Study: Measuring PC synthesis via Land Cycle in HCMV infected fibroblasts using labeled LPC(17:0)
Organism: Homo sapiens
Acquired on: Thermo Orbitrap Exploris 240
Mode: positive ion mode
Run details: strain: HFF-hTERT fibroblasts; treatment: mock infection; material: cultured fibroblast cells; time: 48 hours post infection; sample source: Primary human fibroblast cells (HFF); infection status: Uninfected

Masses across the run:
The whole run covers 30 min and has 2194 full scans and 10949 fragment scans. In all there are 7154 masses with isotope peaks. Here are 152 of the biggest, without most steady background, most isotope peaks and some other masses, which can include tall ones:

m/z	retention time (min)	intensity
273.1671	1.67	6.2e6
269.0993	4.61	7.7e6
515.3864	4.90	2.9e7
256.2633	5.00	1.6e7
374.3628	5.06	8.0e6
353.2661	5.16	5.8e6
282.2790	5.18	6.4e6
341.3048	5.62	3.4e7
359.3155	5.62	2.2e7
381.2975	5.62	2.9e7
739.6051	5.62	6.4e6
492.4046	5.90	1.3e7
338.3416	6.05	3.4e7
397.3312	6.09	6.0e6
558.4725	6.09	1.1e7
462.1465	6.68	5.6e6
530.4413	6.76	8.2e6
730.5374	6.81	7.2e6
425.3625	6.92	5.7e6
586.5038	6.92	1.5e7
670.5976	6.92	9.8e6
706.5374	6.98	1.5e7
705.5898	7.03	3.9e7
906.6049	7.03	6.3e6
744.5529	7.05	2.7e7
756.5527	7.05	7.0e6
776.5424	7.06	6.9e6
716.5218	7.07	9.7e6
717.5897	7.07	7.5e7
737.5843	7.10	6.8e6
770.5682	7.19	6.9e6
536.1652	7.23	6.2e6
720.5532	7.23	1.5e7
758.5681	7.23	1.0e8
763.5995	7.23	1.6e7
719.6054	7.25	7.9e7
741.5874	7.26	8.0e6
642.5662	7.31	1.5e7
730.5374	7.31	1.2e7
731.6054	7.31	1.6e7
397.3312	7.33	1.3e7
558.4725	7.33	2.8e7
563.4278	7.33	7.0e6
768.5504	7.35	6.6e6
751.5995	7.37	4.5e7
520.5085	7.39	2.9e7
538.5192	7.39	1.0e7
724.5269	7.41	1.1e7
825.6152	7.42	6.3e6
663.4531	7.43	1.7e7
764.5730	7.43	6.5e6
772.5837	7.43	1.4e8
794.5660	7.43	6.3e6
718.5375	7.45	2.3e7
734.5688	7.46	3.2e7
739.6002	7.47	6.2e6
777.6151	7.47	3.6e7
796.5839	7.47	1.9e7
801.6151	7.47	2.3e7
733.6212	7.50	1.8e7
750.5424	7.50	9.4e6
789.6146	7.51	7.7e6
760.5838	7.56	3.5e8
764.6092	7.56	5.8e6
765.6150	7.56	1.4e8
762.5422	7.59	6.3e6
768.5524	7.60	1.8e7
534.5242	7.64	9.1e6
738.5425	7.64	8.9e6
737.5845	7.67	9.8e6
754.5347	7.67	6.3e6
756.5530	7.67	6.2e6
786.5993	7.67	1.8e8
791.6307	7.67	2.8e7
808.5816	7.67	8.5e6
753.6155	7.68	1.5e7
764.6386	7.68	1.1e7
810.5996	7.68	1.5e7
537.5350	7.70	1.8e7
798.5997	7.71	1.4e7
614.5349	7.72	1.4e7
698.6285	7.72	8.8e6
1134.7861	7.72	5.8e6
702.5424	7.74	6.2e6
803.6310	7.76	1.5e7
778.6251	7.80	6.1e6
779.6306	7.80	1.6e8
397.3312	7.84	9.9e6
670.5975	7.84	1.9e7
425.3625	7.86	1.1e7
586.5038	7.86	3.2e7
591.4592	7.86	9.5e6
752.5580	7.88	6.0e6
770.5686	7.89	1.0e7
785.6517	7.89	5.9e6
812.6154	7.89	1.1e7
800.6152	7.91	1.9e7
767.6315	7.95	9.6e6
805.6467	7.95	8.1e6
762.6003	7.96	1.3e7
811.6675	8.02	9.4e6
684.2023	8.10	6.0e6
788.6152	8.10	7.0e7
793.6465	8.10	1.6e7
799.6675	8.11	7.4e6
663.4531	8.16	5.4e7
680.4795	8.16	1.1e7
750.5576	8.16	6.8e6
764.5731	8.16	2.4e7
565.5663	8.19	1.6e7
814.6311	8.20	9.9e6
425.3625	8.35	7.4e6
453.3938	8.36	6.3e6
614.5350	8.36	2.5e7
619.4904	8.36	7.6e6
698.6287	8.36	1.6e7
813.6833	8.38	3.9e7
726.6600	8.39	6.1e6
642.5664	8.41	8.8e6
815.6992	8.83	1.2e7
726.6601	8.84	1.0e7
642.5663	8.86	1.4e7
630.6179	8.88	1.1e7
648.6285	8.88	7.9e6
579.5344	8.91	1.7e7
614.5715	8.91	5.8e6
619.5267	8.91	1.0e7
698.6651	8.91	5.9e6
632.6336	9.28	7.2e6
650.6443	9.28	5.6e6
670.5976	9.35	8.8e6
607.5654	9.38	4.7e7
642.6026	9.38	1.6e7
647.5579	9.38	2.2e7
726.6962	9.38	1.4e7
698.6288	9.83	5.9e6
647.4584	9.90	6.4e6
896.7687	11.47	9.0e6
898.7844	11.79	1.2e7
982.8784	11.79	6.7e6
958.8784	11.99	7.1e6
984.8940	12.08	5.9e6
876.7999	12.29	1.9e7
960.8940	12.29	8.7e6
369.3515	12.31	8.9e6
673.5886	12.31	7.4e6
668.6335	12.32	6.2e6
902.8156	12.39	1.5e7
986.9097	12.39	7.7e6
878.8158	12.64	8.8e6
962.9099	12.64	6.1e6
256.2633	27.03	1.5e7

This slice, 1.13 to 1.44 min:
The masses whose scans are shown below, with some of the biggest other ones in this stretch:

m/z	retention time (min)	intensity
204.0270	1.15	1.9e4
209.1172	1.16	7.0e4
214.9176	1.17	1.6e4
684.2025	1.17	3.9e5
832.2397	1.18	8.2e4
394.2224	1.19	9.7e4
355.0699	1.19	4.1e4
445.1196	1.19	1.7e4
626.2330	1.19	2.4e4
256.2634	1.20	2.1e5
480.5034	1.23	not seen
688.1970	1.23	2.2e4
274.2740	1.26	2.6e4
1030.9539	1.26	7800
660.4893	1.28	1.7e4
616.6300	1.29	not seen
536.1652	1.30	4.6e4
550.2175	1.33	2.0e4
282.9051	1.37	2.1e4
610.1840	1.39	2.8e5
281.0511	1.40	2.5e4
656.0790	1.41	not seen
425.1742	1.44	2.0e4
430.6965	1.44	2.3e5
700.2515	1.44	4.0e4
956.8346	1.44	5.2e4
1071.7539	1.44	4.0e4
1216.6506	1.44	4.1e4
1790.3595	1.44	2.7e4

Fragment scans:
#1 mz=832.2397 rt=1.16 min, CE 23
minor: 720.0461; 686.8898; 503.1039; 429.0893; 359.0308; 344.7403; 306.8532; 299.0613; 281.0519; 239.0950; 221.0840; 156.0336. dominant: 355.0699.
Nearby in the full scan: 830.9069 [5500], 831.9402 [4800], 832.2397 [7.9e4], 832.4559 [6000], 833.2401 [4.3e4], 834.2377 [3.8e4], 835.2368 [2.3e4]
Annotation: Likely siloxane background ion. Confidence 0.95.

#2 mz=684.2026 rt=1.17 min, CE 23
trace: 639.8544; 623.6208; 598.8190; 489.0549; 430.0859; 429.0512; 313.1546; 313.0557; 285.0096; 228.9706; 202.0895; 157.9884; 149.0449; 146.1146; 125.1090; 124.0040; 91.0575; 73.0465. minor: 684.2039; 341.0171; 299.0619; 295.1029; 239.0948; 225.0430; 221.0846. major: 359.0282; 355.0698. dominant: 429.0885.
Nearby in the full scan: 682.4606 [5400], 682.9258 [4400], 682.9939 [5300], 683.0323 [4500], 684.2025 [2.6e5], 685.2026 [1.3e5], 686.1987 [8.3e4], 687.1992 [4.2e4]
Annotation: Likely siloxane background ion. Confidence 0.95.

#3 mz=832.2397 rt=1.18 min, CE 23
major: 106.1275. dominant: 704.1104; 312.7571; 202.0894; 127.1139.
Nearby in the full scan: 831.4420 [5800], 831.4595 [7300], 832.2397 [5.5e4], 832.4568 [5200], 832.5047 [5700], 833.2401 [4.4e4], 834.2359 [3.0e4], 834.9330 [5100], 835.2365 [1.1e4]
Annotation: Likely siloxane background ion. A better scan would help confirm this. Confidence 0.93.

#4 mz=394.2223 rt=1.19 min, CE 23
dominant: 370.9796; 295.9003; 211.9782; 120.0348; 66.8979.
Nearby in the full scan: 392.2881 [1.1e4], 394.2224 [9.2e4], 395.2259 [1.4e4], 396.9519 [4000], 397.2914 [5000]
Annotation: Ion formula probably C21H32NO6+. A better scan would help confirm this. Some main peaks are unassigned, so the spectrum may be mixed.

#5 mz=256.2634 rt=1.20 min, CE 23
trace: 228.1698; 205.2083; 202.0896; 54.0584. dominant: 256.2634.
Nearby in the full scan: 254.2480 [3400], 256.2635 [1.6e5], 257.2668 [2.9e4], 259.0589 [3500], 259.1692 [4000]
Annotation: Ion formula probably C16H34NO+.

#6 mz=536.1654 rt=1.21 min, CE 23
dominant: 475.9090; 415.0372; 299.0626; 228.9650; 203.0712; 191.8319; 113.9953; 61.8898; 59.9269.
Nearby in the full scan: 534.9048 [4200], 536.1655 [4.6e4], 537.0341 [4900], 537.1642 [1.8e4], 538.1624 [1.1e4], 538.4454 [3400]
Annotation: Likely siloxane background ion. A better scan would help confirm this. Confidence 0.93.

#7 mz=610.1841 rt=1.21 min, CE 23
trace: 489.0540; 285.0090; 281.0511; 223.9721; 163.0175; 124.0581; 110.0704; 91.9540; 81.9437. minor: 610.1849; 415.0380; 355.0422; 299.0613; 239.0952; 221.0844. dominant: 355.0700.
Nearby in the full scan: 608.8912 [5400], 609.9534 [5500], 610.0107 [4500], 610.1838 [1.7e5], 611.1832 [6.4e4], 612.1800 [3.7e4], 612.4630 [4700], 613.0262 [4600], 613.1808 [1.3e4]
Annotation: Likely siloxane background ion. Confidence 0.95.

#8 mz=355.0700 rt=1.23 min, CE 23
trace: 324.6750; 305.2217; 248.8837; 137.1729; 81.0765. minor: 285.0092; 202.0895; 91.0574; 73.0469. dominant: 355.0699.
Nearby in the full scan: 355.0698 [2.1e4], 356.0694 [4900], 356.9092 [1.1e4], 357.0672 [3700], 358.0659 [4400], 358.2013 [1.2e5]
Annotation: Likely siloxane background ion. Confidence 0.95.

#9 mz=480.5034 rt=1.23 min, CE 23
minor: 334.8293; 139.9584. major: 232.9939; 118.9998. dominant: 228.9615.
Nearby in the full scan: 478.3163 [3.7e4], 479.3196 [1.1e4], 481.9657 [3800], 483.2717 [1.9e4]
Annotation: Likely inorganic or metal-containing ion. Confidence 0.65.

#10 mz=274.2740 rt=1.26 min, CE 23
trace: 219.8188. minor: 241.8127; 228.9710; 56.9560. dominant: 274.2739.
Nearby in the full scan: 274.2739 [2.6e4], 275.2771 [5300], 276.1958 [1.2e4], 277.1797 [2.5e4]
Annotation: Ion formula probably C16H36NO2+.

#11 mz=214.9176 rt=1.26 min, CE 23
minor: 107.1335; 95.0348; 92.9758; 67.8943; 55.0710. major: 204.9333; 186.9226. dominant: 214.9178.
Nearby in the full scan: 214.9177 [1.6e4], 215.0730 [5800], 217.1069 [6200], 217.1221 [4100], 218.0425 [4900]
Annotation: Likely inorganic or metal-containing ion. Confidence 0.65.

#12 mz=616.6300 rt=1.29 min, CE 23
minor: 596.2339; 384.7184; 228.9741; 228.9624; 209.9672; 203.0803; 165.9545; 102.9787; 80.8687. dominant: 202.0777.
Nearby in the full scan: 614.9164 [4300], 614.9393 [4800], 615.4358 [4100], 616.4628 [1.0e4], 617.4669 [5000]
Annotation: Likely inorganic or metal-containing ion. Confidence 0.65.

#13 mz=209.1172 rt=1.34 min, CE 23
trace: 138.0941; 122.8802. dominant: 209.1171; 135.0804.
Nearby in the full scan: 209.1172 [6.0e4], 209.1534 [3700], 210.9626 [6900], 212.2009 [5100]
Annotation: Likely formula C12H16O3 ([M+H]+, ion C12H17O3+). Confidence 0.72.
Annotated peaks:
m/z 209.1171 precursor
m/z 135.0804 C9H11O+ (loss of C3H6O2)
Candidates for C12H16O3 [M+H]+, with the chance of each:
ethyl 2-(4-methoxyphenyl)propanoate, CCOC(=O)C(C)c1ccc(OC)cc1 (0.10)
none of these (0.90)

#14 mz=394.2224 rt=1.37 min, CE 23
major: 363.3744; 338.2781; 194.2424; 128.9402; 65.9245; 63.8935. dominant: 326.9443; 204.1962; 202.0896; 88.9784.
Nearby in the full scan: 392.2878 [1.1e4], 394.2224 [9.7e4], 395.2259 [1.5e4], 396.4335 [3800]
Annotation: Ion formula probably C21H32NO6+. A better scan would help confirm this. Some main peaks are unassigned, so the spectrum may be mixed.

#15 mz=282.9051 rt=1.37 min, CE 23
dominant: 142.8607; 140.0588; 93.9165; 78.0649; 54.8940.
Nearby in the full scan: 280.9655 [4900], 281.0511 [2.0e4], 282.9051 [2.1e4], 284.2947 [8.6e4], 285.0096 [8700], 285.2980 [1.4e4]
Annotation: Likely inorganic or metal-containing ion. Confidence 0.65.

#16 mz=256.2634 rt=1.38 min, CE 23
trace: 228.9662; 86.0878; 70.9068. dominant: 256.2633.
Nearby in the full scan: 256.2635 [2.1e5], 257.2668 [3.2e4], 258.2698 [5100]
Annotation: Ion formula probably C16H34NO+.

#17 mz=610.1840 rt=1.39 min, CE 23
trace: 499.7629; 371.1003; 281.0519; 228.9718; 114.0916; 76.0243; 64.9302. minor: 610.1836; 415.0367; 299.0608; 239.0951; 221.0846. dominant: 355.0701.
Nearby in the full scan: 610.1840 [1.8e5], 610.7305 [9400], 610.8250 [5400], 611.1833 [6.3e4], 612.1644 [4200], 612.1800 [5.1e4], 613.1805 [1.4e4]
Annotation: Likely siloxane background ion. Confidence 0.95.

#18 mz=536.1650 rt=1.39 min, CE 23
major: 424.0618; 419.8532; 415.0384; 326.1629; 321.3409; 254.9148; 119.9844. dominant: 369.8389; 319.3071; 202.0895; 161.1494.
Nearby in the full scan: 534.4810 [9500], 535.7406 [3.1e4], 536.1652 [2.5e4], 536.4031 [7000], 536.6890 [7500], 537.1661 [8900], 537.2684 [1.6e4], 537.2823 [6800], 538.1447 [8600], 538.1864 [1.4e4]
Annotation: Likely siloxane background ion. A better scan would help confirm this. Confidence 0.93. The spectrum may be mixed.

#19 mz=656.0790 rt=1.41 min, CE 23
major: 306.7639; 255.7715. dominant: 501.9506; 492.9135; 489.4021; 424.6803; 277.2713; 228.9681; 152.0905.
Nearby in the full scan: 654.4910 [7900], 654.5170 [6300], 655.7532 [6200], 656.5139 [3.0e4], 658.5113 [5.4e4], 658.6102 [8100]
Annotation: Likely inorganic or metal-containing ion. Confidence 0.65.

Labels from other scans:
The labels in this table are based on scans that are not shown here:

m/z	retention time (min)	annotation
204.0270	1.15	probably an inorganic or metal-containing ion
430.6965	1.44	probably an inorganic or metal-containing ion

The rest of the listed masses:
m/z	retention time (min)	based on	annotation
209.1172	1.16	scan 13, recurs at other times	probably C12H16O3 [M+H]+ (perhaps background, or a peak's tail)
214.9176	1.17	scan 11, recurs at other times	probably an inorganic or metal-containing ion (perhaps background, or a peak's tail)
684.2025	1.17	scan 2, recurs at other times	probably a siloxane background ion (perhaps background, or a peak's tail)
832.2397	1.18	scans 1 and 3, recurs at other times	probably a siloxane background ion (perhaps background, or a peak's tail)
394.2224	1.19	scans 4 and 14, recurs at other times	tentatively C21H32NO6+ (the spectrum may be mixed) (perhaps background, or a peak's tail)
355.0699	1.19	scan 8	probably a siloxane background ion
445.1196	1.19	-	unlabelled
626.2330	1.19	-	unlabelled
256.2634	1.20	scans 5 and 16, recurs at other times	tentatively C16H34NO+ (perhaps background, or a peak's tail)
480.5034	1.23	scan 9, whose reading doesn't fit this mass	unlabelled
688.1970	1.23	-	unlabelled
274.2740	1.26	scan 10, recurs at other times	tentatively C16H36NO2+ (perhaps background, or a peak's tail)
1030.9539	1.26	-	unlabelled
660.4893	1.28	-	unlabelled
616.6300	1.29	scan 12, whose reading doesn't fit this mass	unlabelled
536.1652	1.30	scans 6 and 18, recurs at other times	probably a siloxane background ion (perhaps background, or a peak's tail)
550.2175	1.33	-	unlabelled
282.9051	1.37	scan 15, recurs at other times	probably an inorganic or metal-containing ion (perhaps background, or a peak's tail)
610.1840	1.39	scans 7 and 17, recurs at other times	probably a siloxane background ion (perhaps background, or a peak's tail)
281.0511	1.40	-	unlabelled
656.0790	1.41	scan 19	probably an inorganic or metal-containing ion (not in the survey scan, so doubtful)
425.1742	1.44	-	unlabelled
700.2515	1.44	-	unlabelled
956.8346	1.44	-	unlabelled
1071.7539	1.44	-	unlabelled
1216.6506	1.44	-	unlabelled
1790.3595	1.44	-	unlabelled